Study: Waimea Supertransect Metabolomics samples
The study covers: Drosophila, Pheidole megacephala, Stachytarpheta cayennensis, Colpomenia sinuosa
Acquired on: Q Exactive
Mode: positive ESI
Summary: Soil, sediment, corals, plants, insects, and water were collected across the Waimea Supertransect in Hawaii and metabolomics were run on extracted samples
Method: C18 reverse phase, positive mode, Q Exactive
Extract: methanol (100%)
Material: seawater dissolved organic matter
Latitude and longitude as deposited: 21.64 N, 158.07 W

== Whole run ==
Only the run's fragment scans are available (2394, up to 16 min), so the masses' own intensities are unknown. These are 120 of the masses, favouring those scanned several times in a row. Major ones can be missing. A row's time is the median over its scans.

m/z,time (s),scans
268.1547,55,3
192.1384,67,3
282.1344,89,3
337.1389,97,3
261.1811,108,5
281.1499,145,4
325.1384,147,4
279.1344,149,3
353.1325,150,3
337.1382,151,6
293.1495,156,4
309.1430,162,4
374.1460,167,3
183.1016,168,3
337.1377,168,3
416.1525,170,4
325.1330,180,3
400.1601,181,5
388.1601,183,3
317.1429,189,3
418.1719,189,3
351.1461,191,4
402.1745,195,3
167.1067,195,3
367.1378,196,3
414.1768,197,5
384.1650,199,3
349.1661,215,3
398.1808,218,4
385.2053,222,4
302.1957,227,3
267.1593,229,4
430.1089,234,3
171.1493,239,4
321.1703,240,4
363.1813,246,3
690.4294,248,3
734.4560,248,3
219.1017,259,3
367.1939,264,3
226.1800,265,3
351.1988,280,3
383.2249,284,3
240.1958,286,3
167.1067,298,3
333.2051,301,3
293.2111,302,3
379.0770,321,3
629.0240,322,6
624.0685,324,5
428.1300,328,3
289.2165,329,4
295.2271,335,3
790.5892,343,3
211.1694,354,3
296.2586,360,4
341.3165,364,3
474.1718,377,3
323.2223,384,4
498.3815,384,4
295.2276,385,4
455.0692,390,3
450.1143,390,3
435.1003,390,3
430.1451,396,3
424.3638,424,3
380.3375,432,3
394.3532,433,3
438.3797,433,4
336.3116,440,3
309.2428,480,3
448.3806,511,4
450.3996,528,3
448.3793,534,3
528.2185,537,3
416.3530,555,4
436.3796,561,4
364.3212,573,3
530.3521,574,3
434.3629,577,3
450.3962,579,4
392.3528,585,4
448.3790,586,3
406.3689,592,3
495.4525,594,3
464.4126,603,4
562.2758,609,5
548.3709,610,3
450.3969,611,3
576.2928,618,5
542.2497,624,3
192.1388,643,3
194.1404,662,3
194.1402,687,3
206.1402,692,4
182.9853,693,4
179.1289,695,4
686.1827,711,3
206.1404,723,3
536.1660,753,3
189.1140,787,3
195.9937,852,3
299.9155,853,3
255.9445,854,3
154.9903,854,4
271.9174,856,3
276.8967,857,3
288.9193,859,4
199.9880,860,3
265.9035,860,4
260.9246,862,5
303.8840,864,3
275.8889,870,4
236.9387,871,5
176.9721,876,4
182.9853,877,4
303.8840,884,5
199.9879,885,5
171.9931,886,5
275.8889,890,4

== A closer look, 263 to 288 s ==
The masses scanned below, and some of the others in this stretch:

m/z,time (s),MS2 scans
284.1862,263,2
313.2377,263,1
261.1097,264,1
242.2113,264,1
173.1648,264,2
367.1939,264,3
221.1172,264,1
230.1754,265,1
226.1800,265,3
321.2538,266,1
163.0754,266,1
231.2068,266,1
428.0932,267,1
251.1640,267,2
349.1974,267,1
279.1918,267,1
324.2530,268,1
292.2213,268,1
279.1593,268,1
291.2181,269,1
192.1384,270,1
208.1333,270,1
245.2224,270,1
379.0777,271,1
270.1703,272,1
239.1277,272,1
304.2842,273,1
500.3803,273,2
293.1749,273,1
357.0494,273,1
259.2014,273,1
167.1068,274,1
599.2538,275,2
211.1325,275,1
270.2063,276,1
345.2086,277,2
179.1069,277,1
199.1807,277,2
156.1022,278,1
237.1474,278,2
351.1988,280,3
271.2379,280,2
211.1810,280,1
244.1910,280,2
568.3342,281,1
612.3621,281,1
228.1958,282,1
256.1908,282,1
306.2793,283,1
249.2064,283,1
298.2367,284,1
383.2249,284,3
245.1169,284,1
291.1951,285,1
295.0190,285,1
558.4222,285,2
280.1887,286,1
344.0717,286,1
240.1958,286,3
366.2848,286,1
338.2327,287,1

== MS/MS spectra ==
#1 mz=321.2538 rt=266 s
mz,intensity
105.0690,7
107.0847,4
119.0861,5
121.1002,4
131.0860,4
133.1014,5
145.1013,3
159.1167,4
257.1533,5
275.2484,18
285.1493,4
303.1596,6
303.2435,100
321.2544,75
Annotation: Ion C19H33N2O2+, likely [M+H]+ of C19H32N2O2; structure open. This scan alone may not settle the call. Estimated probability 0.82.
Fragment ions: 321.2544: C19H33N2O2+ (precursor) | 303.2435: C19H31N2O+ (H2O lost) | 275.2484: C18H31N2+ (CH2O2 lost) | 159.1167: C12H15+ (C7H18N2O2 lost) | 133.1014: C10H13+ (C9H20N2O2 lost) | 119.0861: C9H11+

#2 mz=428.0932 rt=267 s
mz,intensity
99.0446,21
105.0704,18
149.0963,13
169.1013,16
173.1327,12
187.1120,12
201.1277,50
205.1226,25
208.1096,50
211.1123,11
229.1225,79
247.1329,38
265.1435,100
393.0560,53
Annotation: Fragments with one fitting formula: 173.1327 C13H17+, 169.1013 C13H13+, 105.0704 C8H9+, 99.0446 C5H7O2+. No formula scored well. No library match.

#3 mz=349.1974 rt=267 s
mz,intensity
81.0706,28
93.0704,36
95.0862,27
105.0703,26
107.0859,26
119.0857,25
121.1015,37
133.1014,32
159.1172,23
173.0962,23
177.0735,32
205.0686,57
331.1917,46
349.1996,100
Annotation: Fragments with one fitting formula: 159.1172 C12H15+, 133.1014 C10H13+, 121.1015 C9H13+, 119.0857 C9H11+, 107.0859 C8H11+, 105.0703 C8H9+, 95.0862 C7H11+, 93.0704 C7H9+, 81.0706 C6H9+. No formula scored well. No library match.

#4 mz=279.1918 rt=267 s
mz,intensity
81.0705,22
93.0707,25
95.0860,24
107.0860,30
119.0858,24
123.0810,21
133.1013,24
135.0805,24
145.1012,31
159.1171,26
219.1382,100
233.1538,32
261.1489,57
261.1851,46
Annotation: Fragments with one fitting formula: 95.0860 C7H11+, 81.0705 C6H9+. No formula scored well. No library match.

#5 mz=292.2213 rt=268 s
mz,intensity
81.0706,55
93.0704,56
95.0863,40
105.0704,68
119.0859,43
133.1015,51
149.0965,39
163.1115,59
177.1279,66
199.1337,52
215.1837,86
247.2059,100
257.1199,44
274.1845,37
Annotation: Fragments with one fitting formula: 81.0706 C6H9+. No formula scored well. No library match.

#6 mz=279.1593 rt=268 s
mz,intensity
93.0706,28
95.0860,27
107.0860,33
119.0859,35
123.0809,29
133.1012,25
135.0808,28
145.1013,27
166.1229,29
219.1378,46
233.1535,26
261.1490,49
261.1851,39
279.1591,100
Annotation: Best ion formula, uncertain: C14H24NaO4+. Estimated probability 0.74.
Fragment ions: 279.1591: C14H24NaO4+ (precursor) | 145.1013: C11H13+ | 135.0808: C9H11O+ | 133.1012: C10H13+ | 123.0809: C8H11O+ (C6H13NaO3 lost) | 119.0859: C9H11+ | 107.0860: C8H11+ (C6H13NaO4 lost) | 95.0860: C7H11+ (C7H13NaO4 lost) | 93.0706: C7H9+ (C7H15NaO4 lost)

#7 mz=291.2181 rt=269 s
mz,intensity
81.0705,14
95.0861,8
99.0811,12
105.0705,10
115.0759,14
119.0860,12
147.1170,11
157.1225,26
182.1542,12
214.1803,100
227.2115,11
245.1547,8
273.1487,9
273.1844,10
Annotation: Fragments with one fitting formula: 115.0759 C6H11O2+, 99.0811 C6H11O+, 81.0705 C6H9+. No formula scored well. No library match.

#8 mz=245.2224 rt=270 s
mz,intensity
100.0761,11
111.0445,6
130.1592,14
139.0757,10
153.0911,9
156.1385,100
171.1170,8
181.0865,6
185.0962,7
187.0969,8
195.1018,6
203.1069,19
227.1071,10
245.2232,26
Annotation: Best ion formula, uncertain: C13H29N2O2+. Estimated probability 0.78.
Fragment ions: 245.2232: C13H29N2O2+ (precursor) | 156.1385: C9H18NO+ (C4H11NO lost) | 130.1592: C8H20N+ (C5H9NO2 lost) | 111.0445: C6H7O2+ | 100.0761: C5H10NO+ (C8H19NO lost)

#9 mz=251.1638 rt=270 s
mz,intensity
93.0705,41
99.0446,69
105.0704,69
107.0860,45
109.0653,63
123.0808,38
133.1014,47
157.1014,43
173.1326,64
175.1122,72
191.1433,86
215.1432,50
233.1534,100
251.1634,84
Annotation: Precursor loses H2O to 233.1534, 2 H2O to 215.1432, C2H4O2 to 191.1433. Fragments with one fitting formula: 173.1326 C13H17+, 133.1014 C10H13+, 123.0808 C8H11O+, 109.0653 C7H9O+, 107.0860 C8H11+, 105.0704 C8H9+, 99.0446 C5H7O2+, 93.0705 C7H9+. No formula scored well. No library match.

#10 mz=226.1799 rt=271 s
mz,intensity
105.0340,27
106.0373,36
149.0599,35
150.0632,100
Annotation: Best ion formula, uncertain: C13H24NO2+. This scan alone may not settle the call. Some main peaks are unassigned, so the spectrum may be mixed.

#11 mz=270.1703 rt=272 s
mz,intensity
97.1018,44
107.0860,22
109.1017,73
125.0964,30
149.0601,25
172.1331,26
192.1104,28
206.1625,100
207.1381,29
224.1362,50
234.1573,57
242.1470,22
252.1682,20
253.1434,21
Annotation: Ion formula C14H24NO4+; adduct and structure open. Estimated probability 0.97.
Fragment ions: 207.1381: C13H19O2+ (CH5NO2 lost) | 172.1331: C9H18NO2+ (C5H6O2 lost) | 125.0964: C8H13O+ (C6H11NO3 lost) | 109.1017: C8H13+ (C6H11NO4 lost) | 107.0860: C8H11+ (C6H13NO4 lost) | 97.1018: C7H13+ (C7H11NO4 lost)

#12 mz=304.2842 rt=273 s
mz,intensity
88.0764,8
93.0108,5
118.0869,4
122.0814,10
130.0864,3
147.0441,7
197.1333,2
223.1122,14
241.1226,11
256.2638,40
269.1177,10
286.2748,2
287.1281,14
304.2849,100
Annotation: Ion C17H38NO3+, likely [M+H]+ of C17H37NO3; structure open.

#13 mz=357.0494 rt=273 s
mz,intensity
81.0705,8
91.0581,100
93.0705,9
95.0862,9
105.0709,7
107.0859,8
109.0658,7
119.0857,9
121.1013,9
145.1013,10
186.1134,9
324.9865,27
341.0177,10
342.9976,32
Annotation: Fragments with one fitting formula: 145.1013 C11H13+, 121.1013 C9H13+, 119.0857 C9H11+, 109.0658 C7H9O+, 107.0859 C8H11+, 105.0709 C8H9+, 95.0862 C7H11+, 93.0705 C7H9+, 81.0705 C6H9+. No formula scored well. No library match.

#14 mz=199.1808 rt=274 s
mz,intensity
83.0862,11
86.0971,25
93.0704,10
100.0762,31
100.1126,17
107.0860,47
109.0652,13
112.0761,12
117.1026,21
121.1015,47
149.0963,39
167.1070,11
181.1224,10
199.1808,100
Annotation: Ion C11H23N2O+, likely [M+H]+ of C11H22N2O; structure open. Estimated probability 0.86.
Fragment ions: 199.1808: C11H23N2O+ (precursor) | 121.1015: C9H13+ | 117.1026: C5H13N2O+ (C6H10 lost) | 112.0761: C6H10NO+ (C5H13N lost) | 109.0652: C7H9O+ | 107.0860: C8H11+ | 100.1126: C6H14N+ (C5H9NO lost) | 100.0762: C5H10NO+ (C6H13N lost) | 93.0704: C7H9+ | 86.0971: C5H12N+ (C6H11NO lost) | 83.0862: C6H11+ (C5H12N2O lost)

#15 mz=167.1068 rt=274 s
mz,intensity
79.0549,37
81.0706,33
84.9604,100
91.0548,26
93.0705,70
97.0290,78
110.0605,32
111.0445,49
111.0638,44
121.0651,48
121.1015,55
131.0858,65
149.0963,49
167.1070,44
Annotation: Ion C10H15O2+, likely [M+H]+ of C10H14O2; structure open. Estimated probability 0.84.
Fragment ions: 167.1070: C10H15O2+ (precursor) | 149.0963: C10H13O+ (H2O lost) | 131.0858: C10H11+ (2 H2O lost) | 121.1015: C9H13+ (CH2O2 lost) | 121.0651: C8H9O+ (C2H6O lost) | 111.0445: C6H7O2+ (C4H8 lost) | 97.0290: C5H5O2+ (C5H10 lost) | 93.0705: C7H9+ (C3H6O2 lost) | 91.0548: C7H7+ (C3H8O2 lost) | 81.0706: C6H9+ (C4H6O2 lost) | 79.0549: C6H7+ (C4H8O2 lost)

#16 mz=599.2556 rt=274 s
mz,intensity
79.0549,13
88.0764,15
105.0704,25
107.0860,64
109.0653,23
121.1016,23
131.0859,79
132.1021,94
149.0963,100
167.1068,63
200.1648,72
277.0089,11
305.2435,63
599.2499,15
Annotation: Fragments with one fitting formula: 131.0859 C10H11+, 121.1016 C9H13+, 109.0653 C7H9O+, 107.0860 C8H11+, 105.0704 C8H9+, 88.0764 C4H10NO+, 79.0549 C6H7+. No formula scored well. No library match.

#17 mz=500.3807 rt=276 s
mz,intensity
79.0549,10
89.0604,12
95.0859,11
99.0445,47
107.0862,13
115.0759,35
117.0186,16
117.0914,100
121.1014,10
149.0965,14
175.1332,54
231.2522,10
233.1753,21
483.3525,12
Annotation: [M+NH4]+ of C24H50O9; a weak lead is PPG (8), CC(O)COC(C)COC(C)COC(C)COC(C)COC(C)COC(C)COC(C)CO or something close to it. Estimated probability 0.54.
Structure candidates for C24H50O9 [M+NH4]+, most likely first: PPG (8), CC(O)COC(C)COC(C)COC(C)COC(C)COC(C)COC(C)COC(C)CO, p=0.21 | CC(O)COC(C)COC(C)COC(C)COCC(C)OCC(C)OCC(C)OCC(C)O, p=0.04 | OCCCOCCCOCCCOCCCOCCCOCCCOCCCOCCCO, p=0.03 | none of these, p=0.72
Fragment ions: 233.1753: C12H25O4+ | 175.1332: C9H19O3+ | 149.0965: C10H13O+ | 121.1014: C9H13+ | 117.0914: C6H13O2+ | 117.0186: C4H5O4+ | 115.0759: C6H11O2+ | 107.0862: C8H11+ | 99.0445: C5H7O2+ | 95.0859: C7H11+ | 89.0604: C4H9O2+ | 79.0549: C6H7+

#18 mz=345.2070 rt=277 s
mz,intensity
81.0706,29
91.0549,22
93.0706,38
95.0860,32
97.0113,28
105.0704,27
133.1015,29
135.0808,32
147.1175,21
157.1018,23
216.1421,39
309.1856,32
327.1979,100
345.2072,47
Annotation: Precursor loses H2O to 327.1979. Fragments with one fitting formula: 157.1018 C12H13+, 147.1175 C11H15+, 135.0808 C9H11O+, 133.1015 C10H13+, 105.0704 C8H9+, 95.0860 C7H11+, 93.0706 C7H9+, 91.0549 C7H7+, 81.0706 C6H9+. Often a marker: 91.0549 (benzyl or tropylium); isomers are possible. No formula scored well. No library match.

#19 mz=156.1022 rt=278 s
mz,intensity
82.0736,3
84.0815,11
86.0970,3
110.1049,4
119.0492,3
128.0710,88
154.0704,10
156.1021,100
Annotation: Ion C8H14NO2+, likely [M+H]+ of C8H13NO2; structure open. Estimated probability 0.70.
Fragment ions: 156.1021: C8H14NO2+ (precursor) | 128.0710: C6H10NO2+ (C2H4 lost) | 84.0815: C5H10N+ (C3H4O2 lost)

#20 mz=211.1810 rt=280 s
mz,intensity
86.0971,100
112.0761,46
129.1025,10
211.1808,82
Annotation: Likely N-cyclohexylpiperidine-1-carboxamide, O=C(NC1CCCCC1)N1CCCCC1 (C12H22N2O, [M+H]+). Estimated probability 0.72.
Structure candidates for C12H22N2O [M+H]+, most likely first: N-cyclohexylpiperidine-1-carboxamide, O=C(NC1CCCCC1)N1CCCCC1, p=0.72 | none of these, p=0.28
Fragment ions: 211.1808: C12H23N2O+ (precursor) | 129.1025: C6H13N2O+ (C6H10 lost) | 112.0761: C6H10NO+ (C6H13N lost) | 86.0971: C5H12N+ (C7H11NO lost)

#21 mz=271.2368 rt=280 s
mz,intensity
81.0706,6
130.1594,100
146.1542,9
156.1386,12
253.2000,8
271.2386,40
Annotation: Ion C15H31N2O2+, likely [M+H]+ of C15H30N2O2; structure open. Estimated probability 0.72.
Structure candidates for C15H30N2O2 [M+H]+, most likely first: 1,1-dibutyl-3-(4-hydroxycyclohexyl)urea, CCCCN(CCCC)C(=O)NC1CCC(O)CC1, p=0.37 | 3-(4-hydroxycyclohexyl)-1,1-bis(2-methylpropyl)urea, CC(C)CN(CC(C)C)C(=O)NC1CCC(O)CC1, p=0.07 | none of these, p=0.56
Fragment ions: 271.2386: C15H31N2O2+ (precursor) | 156.1386: C9H18NO+ (C6H13NO lost) | 146.1542: C8H20NO+ (C7H11NO lost) | 130.1594: C8H20N+ (C7H11NO2 lost) | 81.0706: C6H9+ (C9H22N2O2 lost)

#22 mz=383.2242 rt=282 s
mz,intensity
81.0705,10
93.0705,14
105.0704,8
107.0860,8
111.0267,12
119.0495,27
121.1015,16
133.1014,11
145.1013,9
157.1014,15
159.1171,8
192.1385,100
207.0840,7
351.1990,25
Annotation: Precursor loses CH4O to 351.1990. Fragments with one fitting formula: 159.1171 C12H15+, 157.1014 C12H13+, 145.1013 C11H13+, 133.1014 C10H13+, 121.1015 C9H13+, 107.0860 C8H11+, 105.0704 C8H9+, 93.0705 C7H9+, 81.0705 C6H9+. No formula scored well. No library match.

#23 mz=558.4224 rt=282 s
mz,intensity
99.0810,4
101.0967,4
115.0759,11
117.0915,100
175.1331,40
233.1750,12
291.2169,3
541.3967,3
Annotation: Tentatively PPG (9), CC(O)COC(C)COC(C)COC(C)COC(C)COC(C)COC(C)COC(C)COC(C)CO (C27H56O10, [M+NH4]+). Estimated probability 0.56. Class: Organooxygen compounds.
Structure candidates for C27H56O10 [M+NH4]+, most likely first: PPG (9), CC(O)COC(C)COC(C)COC(C)COC(C)COC(C)COC(C)COC(C)COC(C)CO, p=0.56 | none of these, p=0.44
Fragment ions: 233.1750: C12H25O4+ | 175.1331: C9H19O3+ | 117.0915: C6H13O2+ | 115.0759: C6H11O2+ | 101.0967: C6H13O+ | 99.0810: C6H11O+

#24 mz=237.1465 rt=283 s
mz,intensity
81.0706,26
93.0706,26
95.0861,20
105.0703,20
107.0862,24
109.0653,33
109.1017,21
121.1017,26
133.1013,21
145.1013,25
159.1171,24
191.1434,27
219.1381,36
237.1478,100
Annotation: Ion C12H22NaO3+, likely [M+Na]+ of C12H22O3; structure open. This ion alone may not settle the call. Estimated probability 0.83.
Fragment ions: 237.1478: C12H22NaO3+ (precursor) | 159.1171: C12H15+ | 145.1013: C11H13+ | 133.1013: C10H13+ | 121.1017: C9H13+ | 109.1017: C8H13+ (C4H9NaO3 lost) | 109.0653: C7H9O+ | 107.0862: C8H11+ | 105.0703: C8H9+ | 95.0861: C7H11+ (C5H11NaO3 lost) | 93.0706: C7H9+ | 81.0706: C6H9+ (C6H13NaO3 lost)

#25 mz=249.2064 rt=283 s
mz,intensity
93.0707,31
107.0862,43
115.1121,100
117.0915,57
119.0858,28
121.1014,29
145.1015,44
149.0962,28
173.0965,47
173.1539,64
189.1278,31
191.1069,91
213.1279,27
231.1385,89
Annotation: Ion C13H29O4+, likely [M+H]+ of C13H28O4; structure open.

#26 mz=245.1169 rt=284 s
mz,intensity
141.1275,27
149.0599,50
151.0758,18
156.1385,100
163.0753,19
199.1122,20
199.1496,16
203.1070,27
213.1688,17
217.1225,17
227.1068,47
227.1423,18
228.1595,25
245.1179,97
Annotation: Ion formula C15H17O3+; adduct and structure open. This ion alone may not settle the call. Estimated probability 0.90.
Fragment ions: 245.1179: C15H17O3+ (precursor) | 227.1068: C15H15O2+ (H2O lost) | 217.1225: C14H17O2+ (CO lost) | 203.1070: C13H15O2+ (C2H2O lost) | 199.1122: C14H15O+ (CH2O2 lost) | 163.0753: C10H11O2+ (C5H6O lost) | 151.0758: C9H11O2+ (C6H6O lost) | 149.0599: C9H9O2+ (C6H8O lost)

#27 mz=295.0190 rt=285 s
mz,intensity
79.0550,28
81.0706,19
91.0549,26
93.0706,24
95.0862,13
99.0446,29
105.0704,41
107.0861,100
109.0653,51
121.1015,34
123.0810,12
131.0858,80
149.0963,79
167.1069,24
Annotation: Fragments with one fitting formula: 93.0706 C7H9+, 91.0549 C7H7+, 81.0706 C6H9+, 79.0550 C6H7+. Often a marker: 91.0549 (benzyl or tropylium); isomers are possible. No formula scored well. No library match.

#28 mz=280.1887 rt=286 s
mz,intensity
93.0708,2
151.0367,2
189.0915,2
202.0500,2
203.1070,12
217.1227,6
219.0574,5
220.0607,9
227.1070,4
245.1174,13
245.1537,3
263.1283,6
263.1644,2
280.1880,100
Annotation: Ion formula C14H27NNaO3+; adduct and structure open. This ion alone may not settle the call.

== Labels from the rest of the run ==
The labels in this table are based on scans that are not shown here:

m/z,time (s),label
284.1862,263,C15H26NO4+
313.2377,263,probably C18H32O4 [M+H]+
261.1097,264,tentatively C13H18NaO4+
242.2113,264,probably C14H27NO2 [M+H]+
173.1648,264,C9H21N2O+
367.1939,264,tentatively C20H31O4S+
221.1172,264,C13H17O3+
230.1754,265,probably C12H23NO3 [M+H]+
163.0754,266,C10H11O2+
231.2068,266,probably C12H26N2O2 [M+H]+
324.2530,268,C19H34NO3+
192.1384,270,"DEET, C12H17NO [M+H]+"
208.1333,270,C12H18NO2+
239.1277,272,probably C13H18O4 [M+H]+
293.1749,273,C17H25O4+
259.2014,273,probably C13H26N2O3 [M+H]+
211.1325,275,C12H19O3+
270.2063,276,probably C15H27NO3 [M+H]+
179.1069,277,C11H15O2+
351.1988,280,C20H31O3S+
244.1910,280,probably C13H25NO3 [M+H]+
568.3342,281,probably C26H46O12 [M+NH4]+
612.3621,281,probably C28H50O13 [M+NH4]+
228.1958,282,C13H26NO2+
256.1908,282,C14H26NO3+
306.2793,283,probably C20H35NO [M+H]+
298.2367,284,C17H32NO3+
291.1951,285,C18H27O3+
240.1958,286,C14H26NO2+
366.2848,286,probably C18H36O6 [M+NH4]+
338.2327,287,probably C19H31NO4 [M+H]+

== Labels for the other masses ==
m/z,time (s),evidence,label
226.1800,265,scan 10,tentatively C13H24NO2+ (the spectrum may be mixed)
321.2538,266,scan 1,probably C19H32N2O2 [M+H]+
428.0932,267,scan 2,no label
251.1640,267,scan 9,no label
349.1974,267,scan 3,no label
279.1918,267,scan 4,no label
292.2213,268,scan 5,no label
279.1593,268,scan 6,tentatively C14H24NaO4+
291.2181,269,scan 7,no label
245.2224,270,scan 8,tentatively C13H29N2O2+
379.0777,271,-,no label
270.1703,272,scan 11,C14H24NO4+
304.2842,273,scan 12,probably C17H37NO3 [M+H]+
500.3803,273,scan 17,"tentatively PPG (8) or an isomer, C24H50O9 [M+NH4]+, usually a lab contaminant"
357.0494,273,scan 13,no label
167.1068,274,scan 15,probably C10H14O2 [M+H]+
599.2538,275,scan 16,no label
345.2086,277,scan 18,no label
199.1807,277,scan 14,probably C11H22N2O [M+H]+
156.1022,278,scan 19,probably C8H13NO2 [M+H]+
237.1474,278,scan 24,probably C12H22O3 [M+Na]+
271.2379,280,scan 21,probably C15H30N2O2 [M+H]+
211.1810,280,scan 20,"likely N-cyclohexylpiperidine-1-carboxamide, C12H22N2O [M+H]+, usually a lab contaminant"
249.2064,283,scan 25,probably C13H28O4 [M+H]+
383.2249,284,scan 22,no label
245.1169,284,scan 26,probably C15H17O3+
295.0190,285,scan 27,no label
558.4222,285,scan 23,"tentatively PPG (9), C27H56O10 [M+NH4]+, usually a lab contaminant"
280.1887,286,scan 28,probably C14H27NNaO3+
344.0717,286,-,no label